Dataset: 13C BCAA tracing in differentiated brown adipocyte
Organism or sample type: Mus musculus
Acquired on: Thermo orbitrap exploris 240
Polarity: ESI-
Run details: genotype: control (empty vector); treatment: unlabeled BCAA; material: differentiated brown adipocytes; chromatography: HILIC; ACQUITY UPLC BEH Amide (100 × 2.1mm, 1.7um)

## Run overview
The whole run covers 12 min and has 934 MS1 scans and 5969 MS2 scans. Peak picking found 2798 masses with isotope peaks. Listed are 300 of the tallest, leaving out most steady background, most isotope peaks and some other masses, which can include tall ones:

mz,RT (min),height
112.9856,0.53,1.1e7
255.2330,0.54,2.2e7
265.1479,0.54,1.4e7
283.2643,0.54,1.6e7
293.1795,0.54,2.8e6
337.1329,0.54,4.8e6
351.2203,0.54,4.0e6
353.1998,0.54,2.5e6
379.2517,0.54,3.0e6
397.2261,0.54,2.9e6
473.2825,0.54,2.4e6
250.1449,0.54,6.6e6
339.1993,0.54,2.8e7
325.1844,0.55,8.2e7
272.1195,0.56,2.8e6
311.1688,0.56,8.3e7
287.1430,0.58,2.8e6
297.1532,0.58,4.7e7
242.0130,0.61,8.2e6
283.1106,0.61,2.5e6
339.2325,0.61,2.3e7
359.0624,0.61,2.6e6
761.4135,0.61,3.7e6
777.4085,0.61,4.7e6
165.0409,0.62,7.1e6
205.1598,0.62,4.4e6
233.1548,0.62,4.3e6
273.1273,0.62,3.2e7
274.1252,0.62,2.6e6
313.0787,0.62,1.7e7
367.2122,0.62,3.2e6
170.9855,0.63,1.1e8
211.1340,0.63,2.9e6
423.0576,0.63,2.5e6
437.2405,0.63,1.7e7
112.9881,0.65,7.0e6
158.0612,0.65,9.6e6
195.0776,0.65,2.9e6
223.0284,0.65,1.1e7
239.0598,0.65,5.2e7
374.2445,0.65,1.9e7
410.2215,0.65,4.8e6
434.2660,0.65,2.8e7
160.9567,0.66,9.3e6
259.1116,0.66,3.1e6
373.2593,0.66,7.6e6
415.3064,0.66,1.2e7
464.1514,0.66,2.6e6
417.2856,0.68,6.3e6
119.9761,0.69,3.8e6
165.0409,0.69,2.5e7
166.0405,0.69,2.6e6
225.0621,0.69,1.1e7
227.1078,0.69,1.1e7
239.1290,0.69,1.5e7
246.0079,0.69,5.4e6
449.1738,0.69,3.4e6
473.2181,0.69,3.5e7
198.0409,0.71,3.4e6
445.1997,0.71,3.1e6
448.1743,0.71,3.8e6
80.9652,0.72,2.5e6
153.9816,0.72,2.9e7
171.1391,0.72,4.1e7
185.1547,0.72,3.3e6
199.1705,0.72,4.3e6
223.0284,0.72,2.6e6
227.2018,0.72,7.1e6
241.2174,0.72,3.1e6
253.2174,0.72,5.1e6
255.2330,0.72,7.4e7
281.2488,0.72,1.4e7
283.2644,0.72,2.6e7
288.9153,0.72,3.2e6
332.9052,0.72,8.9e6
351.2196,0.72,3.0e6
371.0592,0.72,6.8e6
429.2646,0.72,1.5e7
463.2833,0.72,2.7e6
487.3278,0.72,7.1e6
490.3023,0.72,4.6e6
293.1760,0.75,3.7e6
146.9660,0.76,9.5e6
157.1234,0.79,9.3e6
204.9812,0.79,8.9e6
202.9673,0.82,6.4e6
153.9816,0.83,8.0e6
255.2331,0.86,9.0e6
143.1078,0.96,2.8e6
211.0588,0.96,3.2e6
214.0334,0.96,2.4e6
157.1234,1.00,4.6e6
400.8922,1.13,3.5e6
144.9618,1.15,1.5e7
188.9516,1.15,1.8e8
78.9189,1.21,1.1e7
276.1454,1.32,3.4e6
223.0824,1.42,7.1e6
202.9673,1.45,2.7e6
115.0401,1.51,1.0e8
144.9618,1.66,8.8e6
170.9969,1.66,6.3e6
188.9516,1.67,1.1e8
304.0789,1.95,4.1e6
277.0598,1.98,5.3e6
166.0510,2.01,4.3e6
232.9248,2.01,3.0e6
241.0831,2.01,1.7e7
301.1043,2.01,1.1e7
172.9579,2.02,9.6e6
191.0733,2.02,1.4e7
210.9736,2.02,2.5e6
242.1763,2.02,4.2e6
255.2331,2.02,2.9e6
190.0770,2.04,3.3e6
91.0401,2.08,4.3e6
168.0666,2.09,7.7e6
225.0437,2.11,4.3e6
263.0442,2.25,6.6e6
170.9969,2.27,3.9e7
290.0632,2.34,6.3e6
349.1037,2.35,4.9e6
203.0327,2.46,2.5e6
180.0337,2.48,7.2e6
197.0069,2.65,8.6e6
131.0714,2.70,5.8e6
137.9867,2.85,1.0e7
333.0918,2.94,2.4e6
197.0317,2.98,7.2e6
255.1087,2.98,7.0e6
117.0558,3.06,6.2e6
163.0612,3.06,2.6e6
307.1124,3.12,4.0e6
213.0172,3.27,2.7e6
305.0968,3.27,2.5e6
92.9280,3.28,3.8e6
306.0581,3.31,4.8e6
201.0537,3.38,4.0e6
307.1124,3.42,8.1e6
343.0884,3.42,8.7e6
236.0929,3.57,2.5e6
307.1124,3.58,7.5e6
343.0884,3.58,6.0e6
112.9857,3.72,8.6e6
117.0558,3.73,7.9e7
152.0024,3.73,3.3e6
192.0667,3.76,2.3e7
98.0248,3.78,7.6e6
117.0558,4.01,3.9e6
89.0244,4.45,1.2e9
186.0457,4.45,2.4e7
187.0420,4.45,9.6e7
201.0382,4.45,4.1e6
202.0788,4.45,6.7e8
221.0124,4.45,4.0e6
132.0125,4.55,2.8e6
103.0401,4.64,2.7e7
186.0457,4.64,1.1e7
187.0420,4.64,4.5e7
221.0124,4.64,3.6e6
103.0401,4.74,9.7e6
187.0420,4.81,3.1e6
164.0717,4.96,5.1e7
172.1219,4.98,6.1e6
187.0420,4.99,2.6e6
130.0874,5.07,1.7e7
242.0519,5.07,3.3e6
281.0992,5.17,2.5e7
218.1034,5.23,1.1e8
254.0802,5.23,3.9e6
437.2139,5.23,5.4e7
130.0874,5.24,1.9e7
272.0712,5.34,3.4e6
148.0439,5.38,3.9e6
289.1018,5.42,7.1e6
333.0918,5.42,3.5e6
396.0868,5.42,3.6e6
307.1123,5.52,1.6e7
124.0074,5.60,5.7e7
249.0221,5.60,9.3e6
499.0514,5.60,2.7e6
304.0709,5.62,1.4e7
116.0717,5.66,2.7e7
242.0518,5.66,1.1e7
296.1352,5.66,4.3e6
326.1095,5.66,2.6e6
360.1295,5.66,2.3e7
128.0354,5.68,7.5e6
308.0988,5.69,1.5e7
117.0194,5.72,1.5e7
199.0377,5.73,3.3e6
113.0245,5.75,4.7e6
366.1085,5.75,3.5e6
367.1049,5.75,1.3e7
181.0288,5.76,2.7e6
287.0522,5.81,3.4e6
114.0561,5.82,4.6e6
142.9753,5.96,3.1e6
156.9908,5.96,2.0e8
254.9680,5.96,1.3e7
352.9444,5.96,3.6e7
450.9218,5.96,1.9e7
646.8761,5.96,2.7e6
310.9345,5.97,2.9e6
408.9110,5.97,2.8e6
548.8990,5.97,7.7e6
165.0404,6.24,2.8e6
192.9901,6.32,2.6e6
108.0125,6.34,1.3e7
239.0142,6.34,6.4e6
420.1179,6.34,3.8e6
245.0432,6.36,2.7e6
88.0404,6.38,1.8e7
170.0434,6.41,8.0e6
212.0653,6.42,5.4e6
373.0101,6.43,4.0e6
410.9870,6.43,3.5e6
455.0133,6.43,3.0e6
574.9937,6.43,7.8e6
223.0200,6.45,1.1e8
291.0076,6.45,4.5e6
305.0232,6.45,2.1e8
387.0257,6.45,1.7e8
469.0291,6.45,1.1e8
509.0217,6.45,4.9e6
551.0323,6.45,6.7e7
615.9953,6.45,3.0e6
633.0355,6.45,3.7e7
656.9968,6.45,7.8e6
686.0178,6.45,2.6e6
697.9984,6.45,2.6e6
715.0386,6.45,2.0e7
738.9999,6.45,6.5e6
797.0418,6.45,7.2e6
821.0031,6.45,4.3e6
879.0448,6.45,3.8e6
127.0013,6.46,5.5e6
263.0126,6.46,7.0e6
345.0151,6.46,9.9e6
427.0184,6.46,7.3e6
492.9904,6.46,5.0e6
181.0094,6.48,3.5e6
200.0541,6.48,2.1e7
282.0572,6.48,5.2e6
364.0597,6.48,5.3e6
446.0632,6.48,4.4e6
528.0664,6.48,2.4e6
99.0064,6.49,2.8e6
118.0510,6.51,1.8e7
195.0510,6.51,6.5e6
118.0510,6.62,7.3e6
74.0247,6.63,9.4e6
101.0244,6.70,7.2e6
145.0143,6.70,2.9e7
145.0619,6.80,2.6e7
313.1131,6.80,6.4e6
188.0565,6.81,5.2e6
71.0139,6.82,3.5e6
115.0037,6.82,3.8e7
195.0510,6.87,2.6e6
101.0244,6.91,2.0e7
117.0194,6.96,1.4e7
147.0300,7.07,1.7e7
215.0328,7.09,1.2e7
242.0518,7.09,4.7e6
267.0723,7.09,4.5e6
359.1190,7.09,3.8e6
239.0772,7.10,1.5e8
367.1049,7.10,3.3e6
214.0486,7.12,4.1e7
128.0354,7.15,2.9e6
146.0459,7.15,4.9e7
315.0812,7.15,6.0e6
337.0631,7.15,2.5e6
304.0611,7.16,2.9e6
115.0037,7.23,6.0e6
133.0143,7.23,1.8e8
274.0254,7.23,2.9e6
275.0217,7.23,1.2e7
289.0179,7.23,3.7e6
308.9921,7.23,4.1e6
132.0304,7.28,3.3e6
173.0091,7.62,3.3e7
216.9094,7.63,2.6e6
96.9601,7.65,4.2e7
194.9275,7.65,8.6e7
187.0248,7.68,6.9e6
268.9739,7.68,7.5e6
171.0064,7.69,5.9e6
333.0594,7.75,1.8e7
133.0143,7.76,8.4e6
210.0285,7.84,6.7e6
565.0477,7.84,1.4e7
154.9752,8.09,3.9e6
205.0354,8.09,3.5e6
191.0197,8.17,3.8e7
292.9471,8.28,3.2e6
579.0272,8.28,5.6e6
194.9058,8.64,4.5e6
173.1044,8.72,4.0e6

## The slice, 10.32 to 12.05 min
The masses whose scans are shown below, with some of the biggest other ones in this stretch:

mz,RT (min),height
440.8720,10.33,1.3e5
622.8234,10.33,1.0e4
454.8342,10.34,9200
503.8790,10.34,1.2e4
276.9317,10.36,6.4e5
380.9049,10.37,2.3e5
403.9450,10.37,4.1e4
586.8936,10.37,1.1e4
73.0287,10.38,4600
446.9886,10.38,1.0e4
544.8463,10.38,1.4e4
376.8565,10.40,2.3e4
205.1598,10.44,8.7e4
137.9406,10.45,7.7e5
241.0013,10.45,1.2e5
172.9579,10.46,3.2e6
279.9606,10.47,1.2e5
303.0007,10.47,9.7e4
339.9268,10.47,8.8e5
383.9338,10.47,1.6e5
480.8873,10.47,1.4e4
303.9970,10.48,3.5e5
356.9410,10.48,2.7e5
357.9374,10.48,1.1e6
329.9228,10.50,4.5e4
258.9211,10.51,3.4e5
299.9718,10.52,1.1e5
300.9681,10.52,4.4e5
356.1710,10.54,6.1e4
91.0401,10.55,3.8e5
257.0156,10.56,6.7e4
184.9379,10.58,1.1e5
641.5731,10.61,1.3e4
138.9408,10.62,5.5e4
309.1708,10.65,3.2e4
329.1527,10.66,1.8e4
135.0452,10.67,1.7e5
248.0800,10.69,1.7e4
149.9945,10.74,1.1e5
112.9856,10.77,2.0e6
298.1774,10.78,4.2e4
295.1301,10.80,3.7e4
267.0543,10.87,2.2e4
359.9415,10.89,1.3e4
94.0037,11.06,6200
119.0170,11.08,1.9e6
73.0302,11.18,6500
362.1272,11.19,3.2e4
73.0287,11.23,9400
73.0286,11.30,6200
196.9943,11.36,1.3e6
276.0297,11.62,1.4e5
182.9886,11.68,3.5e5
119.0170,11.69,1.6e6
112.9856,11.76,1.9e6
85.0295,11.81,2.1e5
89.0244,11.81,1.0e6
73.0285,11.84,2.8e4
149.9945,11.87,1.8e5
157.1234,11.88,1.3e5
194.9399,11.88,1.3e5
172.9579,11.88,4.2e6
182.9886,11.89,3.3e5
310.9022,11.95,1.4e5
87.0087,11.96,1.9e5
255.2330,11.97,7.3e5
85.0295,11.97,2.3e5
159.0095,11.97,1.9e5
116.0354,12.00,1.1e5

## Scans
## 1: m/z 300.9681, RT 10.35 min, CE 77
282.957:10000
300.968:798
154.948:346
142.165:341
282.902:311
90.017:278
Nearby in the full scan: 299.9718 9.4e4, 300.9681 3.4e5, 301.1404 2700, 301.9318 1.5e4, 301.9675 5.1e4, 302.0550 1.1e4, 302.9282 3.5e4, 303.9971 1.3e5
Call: Reads as inorganic or metal-containing ion. Confidence 0.65.

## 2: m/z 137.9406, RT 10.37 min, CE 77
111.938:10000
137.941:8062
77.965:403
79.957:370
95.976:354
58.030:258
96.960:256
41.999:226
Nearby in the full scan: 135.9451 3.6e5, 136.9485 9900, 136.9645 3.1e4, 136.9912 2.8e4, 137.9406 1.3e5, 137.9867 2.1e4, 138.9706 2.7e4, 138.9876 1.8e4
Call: Reads as inorganic or metal-containing ion. Confidence 0.80.

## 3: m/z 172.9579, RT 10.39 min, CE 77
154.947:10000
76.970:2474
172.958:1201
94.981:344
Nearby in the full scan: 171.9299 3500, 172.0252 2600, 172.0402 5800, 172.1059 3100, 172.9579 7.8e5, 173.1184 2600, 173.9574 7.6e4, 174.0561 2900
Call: Reads as inorganic or metal-containing ion. Confidence 0.80.

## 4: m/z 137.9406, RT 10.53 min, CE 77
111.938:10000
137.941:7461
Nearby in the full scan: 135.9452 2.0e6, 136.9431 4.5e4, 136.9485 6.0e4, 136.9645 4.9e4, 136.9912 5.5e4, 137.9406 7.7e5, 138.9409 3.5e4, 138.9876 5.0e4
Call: Reads as inorganic or metal-containing ion. This scan alone may not settle the call. Confidence 0.78.

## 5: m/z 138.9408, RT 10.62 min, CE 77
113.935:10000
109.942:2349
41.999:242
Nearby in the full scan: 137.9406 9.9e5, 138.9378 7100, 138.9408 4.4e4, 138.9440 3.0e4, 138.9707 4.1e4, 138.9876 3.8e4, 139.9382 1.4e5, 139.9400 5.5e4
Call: Reads as inorganic or metal-containing ion. Confidence 0.80. The spectrum may be mixed.

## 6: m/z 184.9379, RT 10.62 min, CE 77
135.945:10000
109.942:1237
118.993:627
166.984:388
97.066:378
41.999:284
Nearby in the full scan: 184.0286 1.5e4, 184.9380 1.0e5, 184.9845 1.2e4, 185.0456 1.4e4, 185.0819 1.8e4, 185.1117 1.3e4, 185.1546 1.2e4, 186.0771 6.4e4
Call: Reads as inorganic or metal-containing ion. Confidence 0.80.

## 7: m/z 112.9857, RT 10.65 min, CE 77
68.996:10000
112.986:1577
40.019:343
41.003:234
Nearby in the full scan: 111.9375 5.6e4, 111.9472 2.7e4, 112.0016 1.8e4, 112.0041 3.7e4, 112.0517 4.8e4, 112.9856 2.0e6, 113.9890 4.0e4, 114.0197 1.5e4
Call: [M-H]- of C2HF3O2, probably Trifluoroacetic acid, O=C(O)C(F)(F)F. This scan alone may not settle the call. Confidence 0.78.
Structure candidates for C2HF3O2 [M-H]-, most likely first:
  Trifluoroacetic acid, O=C(O)C(F)(F)F (78%)
  other (22%)
Peak formulas, by exact mass:
  112.986 precursor
  68.996 CF3-

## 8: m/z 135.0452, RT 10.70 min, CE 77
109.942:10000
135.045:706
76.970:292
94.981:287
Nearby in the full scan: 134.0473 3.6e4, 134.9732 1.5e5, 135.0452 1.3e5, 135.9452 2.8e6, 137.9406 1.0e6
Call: Tentative composition C8H7O2-. Much of the strong signal is not assigned to this ion. The spectrum may be mixed.

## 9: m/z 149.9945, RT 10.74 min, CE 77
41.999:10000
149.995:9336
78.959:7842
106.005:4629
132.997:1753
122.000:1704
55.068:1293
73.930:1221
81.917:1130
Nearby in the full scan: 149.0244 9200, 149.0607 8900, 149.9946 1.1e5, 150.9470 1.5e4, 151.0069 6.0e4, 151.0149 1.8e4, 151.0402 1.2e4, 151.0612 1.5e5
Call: C5N3O3-; most likely C5HN3O3 as [M-H]-. No structure assigned.

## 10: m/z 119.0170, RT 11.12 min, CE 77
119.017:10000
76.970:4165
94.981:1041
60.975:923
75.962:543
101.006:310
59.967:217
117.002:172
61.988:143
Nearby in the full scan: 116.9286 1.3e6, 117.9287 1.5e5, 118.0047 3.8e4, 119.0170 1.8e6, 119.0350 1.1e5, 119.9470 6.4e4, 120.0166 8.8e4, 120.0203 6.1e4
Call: Reads as inorganic or metal-containing ion. Confidence 0.80.

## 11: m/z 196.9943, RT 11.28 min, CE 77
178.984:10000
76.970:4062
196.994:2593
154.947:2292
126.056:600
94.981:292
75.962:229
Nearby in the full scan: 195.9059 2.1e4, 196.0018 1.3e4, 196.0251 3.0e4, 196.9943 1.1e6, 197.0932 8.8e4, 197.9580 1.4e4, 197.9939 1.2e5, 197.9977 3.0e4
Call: Reads as inorganic or metal-containing ion. Confidence 0.80.

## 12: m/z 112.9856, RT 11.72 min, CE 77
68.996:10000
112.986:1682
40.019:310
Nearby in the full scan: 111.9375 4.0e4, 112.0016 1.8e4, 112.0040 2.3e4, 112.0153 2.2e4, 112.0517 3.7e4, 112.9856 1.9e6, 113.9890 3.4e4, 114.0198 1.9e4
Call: The ion is C2F3O2-. Confidence 1.00. Class: Carboxylic acids and derivatives. Possibly formed in the source.
Peak formulas, by exact mass:
  112.986 precursor
  68.996 CF3-

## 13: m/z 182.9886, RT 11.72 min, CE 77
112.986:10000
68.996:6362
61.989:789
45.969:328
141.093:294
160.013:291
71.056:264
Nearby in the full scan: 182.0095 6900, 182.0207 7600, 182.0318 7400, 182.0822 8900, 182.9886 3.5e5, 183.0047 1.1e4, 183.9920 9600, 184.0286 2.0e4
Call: The ion is C3HF6O2-. Confidence 0.99.
Peak formulas, by exact mass:
  112.986 C2F3O2-
  68.996 CF3-

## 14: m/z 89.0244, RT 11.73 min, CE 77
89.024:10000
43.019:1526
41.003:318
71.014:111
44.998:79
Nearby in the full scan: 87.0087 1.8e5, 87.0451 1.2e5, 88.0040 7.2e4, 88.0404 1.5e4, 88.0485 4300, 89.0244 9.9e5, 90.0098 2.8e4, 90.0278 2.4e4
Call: The ion is C3H5O3-. Confidence 1.00.
Peak formulas, by exact mass:
  89.024 precursor
  71.014 C3H3O2-
  44.998 CHO2-
  43.019 C2H3O-
  41.003 C2HO-

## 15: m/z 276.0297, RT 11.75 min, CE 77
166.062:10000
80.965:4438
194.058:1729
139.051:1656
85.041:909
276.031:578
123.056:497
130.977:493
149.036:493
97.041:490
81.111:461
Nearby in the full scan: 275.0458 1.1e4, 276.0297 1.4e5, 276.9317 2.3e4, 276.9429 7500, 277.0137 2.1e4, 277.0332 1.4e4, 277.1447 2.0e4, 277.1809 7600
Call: The ion is C8H10N3O6S-. Confidence 0.97.
Peak formulas, by exact mass:
  276.031 precursor
  194.058 C8H8N3O3-
  166.062 C7H8N3O2-
  149.036 C7H5N2O2-
  139.051 C6H7N2O2-
  123.056 C6H7N2O-
  97.041 C4H5N2O-
  85.041 C3H5N2O-
  80.965 HO3S-

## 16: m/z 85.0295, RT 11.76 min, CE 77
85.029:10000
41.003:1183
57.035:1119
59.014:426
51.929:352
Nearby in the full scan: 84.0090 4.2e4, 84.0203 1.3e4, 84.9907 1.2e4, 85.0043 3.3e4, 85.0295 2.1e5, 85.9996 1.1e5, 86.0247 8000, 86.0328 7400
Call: C4H5O2-; most likely C4H6O2 as [M-H]-. No structure assigned. Confidence 0.97.
Structure candidates for C4H6O2 [M-H]-, most likely first:
  Methacrylic acid, C=C(C)C(=O)O (29%)
  But-3-enoic acid, C=CCC(=O)O (8%)
  buta-1,3-diene-2,3-diol, C=C(O)C(=C)O (8%)
  Vinyl acetate, C=COC(C)=O (4%)
  other (51%)
Peak formulas, by exact mass:
  85.029 precursor
  59.014 C2H3O2-
  57.035 C3H5O-
  41.003 C2HO-

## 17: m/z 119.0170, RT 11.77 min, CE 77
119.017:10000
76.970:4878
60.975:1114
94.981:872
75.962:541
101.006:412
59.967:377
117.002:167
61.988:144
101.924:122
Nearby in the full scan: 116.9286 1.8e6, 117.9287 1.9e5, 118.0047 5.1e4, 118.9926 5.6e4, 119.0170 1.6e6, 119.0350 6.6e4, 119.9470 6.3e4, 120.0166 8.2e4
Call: Tentative composition C4H7O2S-. Confidence 0.51.
Peak formulas, by exact mass:
  119.017 precursor
  101.006 C4H5OS-
  76.970 CHO2S-
  60.975 CHOS-

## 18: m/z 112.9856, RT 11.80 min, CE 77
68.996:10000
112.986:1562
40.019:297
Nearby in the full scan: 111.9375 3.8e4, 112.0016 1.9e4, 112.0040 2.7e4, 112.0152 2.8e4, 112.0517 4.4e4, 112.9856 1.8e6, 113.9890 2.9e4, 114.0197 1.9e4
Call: The ion is C2F3O2-. Possibly formed in the source. Confidence 1.00.
Peak formulas, by exact mass:
  112.986 precursor
  68.996 CF3-

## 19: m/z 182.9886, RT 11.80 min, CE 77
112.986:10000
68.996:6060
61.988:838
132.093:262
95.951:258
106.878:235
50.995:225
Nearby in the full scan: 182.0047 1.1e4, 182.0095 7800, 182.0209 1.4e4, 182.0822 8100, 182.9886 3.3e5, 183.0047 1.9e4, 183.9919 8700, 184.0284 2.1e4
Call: The ion is C3HF6O2-. Confidence 0.99.
Peak formulas, by exact mass:
  112.986 C2F3O2-
  68.996 CF3-

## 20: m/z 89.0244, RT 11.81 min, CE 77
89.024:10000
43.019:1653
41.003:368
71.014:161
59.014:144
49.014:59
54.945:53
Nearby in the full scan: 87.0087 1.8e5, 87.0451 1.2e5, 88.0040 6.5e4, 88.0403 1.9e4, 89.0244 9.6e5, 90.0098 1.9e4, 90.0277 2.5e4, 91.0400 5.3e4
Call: The ion is C3H5O3-. Confidence 1.00.
Peak formulas, by exact mass:
  89.024 precursor
  71.014 C3H3O2-
  59.014 C2H3O2-
  43.019 C2H3O-
  41.003 C2HO-

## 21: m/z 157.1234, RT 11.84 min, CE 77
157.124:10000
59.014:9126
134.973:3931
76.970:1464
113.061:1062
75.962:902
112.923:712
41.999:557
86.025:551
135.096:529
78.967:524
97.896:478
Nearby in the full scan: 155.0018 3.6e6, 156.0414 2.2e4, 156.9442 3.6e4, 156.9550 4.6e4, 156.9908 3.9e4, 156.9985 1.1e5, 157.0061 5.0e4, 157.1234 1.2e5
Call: C9H17O2-; most likely C9H18O2 as [M-H]-. No structure assigned. Confidence 0.98.
Structure candidates for C9H18O2 [M-H]-, most likely first:
  Heptyl acetate, CCCCCCCOC(C)=O (35%)
  other (65%)
Peak formulas, by exact mass:
  157.124 precursor
  113.061 C6H9O2-
  59.014 C2H3O2-

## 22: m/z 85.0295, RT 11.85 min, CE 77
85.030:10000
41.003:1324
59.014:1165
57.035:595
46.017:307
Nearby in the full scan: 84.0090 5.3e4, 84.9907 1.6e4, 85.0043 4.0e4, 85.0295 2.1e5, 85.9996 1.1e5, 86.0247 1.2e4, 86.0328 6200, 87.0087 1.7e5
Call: C4H5O2-; most likely C4H6O2 as [M-H]-. No structure assigned. Confidence 0.98.
Structure candidates for C4H6O2 [M-H]-, most likely first:
  Methacrylic acid, C=C(C)C(=O)O (29%)
  But-3-enoic acid, C=CCC(=O)O (8%)
  buta-1,3-diene-2,3-diol, C=C(O)C(=C)O (8%)
  Vinyl acetate, C=COC(C)=O (4%)
  other (51%)
Peak formulas, by exact mass:
  85.030 precursor
  59.014 C2H3O2-
  57.035 C3H5O-
  41.003 C2HO-

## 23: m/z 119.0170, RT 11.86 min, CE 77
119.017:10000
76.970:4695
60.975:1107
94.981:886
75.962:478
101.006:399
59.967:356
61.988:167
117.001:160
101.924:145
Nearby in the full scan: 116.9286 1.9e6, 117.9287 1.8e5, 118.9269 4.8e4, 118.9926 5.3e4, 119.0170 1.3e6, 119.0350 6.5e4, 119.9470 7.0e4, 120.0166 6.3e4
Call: Tentative composition C4H7O2S-. Confidence 0.51.
Peak formulas, by exact mass:
  119.017 precursor
  101.006 C4H5OS-
  76.970 CHO2S-
  60.975 CHOS-

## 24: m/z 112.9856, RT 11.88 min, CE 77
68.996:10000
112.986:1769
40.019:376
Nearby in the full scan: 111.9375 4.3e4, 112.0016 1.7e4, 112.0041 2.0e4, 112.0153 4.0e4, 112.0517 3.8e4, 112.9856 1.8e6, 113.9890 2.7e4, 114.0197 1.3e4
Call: [M-H]- of C2HF3O2, probably Trifluoroacetic acid, O=C(O)C(F)(F)F. Confidence 0.82.
Structure candidates for C2HF3O2 [M-H]-, most likely first:
  Trifluoroacetic acid, O=C(O)C(F)(F)F (82%)
  other (18%)
Peak formulas, by exact mass:
  112.986 precursor
  68.996 CF3-

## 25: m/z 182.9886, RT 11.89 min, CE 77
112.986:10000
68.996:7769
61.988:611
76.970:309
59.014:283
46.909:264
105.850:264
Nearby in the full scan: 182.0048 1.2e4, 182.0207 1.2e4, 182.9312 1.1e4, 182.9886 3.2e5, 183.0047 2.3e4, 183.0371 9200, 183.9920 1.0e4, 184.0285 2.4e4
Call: The ion is C3HF6O2-. This scan alone may not settle the call. Confidence 0.97.
Peak formulas, by exact mass:
  112.986 C2F3O2-
  68.996 CF3-

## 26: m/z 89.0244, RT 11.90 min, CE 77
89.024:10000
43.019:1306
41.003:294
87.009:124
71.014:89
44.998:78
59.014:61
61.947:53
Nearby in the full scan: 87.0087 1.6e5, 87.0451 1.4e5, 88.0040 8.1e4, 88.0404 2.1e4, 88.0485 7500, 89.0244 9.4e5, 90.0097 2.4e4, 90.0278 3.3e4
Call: The ion is C3H5O3-. Confidence 1.00.
Peak formulas, by exact mass:
  89.024 precursor
  71.014 C3H3O2-
  59.014 C2H3O2-
  44.998 CHO2-
  43.019 C2H3O-
  41.003 C2HO-

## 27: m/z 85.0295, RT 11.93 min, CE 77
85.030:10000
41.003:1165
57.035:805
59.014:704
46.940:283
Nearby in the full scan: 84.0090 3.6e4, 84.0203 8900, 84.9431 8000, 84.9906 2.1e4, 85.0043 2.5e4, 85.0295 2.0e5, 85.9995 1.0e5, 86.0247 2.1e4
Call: C4H5O2-; most likely C4H6O2 as [M-H]-. No structure assigned. Confidence 0.98.
Structure candidates for C4H6O2 [M-H]-, most likely first:
  Methacrylic acid, C=C(C)C(=O)O (29%)
  But-3-enoic acid, C=CCC(=O)O (8%)
  buta-1,3-diene-2,3-diol, C=C(O)C(=C)O (8%)
  Vinyl acetate, C=COC(C)=O (4%)
  other (51%)
Peak formulas, by exact mass:
  85.030 precursor
  59.014 C2H3O2-
  57.035 C3H5O-
  41.003 C2HO-

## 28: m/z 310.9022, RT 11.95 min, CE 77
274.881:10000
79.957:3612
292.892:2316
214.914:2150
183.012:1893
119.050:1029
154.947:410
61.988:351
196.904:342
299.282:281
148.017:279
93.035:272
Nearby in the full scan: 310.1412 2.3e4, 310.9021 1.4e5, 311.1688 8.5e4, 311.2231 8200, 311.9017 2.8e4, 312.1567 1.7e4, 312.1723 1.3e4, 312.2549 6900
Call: Reads as inorganic or metal-containing ion. Confidence 0.80.

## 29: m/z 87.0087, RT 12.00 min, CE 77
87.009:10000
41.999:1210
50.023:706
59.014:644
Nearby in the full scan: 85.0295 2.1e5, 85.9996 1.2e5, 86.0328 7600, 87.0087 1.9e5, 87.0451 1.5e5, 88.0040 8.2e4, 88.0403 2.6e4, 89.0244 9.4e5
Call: The ion is C3H3O3-.

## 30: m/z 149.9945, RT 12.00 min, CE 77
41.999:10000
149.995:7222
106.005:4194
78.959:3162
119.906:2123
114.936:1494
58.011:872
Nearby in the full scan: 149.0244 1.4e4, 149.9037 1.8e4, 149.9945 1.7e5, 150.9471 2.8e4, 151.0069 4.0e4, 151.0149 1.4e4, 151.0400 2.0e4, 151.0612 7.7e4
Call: C5N3O3-; most likely C5HN3O3 as [M-H]-. No structure assigned.

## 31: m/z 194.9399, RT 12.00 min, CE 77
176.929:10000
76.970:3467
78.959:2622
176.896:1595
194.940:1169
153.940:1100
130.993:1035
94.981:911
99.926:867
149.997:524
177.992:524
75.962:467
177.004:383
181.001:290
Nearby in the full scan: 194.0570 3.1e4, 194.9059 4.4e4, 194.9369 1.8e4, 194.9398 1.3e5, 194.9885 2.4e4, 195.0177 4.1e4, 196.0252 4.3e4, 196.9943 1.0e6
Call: Reads as inorganic or metal-containing ion. Confidence 0.80. The spectrum may be mixed.

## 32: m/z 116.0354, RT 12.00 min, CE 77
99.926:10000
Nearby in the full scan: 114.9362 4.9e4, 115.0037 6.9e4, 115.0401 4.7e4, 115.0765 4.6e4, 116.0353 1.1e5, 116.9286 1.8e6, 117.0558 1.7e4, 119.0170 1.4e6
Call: The ion is C4H6NO3-. Much of the strong signal is not assigned to this ion.

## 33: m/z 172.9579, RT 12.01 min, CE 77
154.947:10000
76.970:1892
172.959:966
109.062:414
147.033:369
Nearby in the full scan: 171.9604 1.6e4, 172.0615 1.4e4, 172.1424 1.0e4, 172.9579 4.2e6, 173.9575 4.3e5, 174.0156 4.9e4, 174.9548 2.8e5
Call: Reads as inorganic or metal-containing ion. Confidence 0.65.

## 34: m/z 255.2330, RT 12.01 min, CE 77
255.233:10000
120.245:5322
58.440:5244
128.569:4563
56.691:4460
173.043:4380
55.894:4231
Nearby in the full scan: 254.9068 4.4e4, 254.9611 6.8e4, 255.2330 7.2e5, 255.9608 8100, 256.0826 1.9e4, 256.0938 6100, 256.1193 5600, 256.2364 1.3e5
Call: The ion is C16H31O2-. This scan alone may not settle the call. Much of the strong signal is not assigned to this ion.

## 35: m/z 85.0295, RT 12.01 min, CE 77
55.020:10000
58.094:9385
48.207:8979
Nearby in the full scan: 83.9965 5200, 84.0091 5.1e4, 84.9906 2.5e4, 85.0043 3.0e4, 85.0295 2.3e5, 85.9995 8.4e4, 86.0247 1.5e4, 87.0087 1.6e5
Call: The ion is C4H5O2-. This scan alone may not settle the call. Much of the strong signal is not assigned to this ion.

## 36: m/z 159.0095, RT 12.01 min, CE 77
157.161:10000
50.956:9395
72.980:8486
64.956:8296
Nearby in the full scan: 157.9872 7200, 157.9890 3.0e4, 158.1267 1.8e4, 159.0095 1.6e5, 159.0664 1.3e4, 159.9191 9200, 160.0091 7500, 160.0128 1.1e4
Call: Reads as inorganic or metal-containing ion. Confidence 0.65.

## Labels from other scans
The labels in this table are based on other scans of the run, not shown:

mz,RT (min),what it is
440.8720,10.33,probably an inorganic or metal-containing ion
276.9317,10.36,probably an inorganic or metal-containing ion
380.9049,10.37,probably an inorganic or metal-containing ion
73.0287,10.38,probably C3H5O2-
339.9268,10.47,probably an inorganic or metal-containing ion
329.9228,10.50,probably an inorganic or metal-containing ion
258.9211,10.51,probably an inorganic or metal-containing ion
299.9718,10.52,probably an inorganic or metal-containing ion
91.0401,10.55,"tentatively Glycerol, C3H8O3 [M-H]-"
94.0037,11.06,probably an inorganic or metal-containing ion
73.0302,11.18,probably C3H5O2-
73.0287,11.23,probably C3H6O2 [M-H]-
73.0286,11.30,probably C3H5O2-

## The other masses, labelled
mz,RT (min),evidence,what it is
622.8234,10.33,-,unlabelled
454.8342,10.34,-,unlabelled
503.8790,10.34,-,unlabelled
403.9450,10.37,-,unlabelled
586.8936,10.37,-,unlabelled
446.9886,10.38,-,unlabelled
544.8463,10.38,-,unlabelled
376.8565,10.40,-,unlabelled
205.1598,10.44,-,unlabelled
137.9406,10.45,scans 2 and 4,probably an inorganic or metal-containing ion
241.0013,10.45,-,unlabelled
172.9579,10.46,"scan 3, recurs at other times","probably an inorganic or metal-containing ion (perhaps background, or a peak's tail)"
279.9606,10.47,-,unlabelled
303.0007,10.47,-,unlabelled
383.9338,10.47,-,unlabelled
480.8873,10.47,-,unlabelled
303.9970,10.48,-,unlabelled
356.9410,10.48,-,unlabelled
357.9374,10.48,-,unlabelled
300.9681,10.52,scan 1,probably an inorganic or metal-containing ion
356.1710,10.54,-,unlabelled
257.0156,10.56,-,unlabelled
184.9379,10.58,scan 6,probably an inorganic or metal-containing ion
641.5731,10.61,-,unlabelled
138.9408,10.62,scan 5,probably an inorganic or metal-containing ion
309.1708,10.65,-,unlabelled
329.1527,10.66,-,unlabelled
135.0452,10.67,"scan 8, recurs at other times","tentatively C8H7O2- (the spectrum may be mixed) (perhaps background, or a peak's tail)"
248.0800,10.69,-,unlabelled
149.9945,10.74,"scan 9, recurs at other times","probably C5HN3O3 [M-H]- (perhaps background, or a peak's tail)"
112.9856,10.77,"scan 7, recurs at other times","likely Trifluoroacetic acid, C2HF3O2 [M-H]-, usually a lab contaminant (perhaps background, or a peak's tail)"
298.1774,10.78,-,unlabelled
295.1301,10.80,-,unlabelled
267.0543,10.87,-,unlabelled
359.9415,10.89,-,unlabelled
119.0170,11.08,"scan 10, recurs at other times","probably an inorganic or metal-containing ion (perhaps background, or a peak's tail)"
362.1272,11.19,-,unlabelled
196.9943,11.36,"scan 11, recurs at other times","probably an inorganic or metal-containing ion (perhaps background, or a peak's tail)"
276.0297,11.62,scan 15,C8H10N3O6S-
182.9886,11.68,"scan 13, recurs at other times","C3HF6O2- (perhaps background, or a peak's tail)"
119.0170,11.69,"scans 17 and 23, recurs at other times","tentatively C4H7O2S- (perhaps background, or a peak's tail)"
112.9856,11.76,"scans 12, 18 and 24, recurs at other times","likely Trifluoroacetic acid, C2HF3O2 [M-H]-, usually a lab contaminant (perhaps background, or a peak's tail)"
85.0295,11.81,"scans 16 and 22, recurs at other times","probably C4H6O2 [M-H]- (perhaps background, or a peak's tail)"
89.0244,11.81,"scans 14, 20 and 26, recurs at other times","C3H5O3- (perhaps background, or a peak's tail)"
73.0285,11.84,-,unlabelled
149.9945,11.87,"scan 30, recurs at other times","probably C5HN3O3 [M-H]- (perhaps background, or a peak's tail)"
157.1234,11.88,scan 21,probably C9H18O2 [M-H]-
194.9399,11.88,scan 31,probably an inorganic or metal-containing ion
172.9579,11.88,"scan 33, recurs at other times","probably an inorganic or metal-containing ion (perhaps background, or a peak's tail)"
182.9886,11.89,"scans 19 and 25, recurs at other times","C3HF6O2- (perhaps background, or a peak's tail)"
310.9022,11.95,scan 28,probably an inorganic or metal-containing ion
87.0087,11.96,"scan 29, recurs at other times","probably C3H3O3- (perhaps background, or a peak's tail)"
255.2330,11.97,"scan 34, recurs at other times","probably C16H31O2- (the spectrum may be mixed) (perhaps background, or a peak's tail)"
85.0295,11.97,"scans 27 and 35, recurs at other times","probably C4H6O2 [M-H]- (perhaps background, or a peak's tail)"
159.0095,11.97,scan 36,probably an inorganic or metal-containing ion
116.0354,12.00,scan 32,probably C4H6NO3- (the spectrum may be mixed)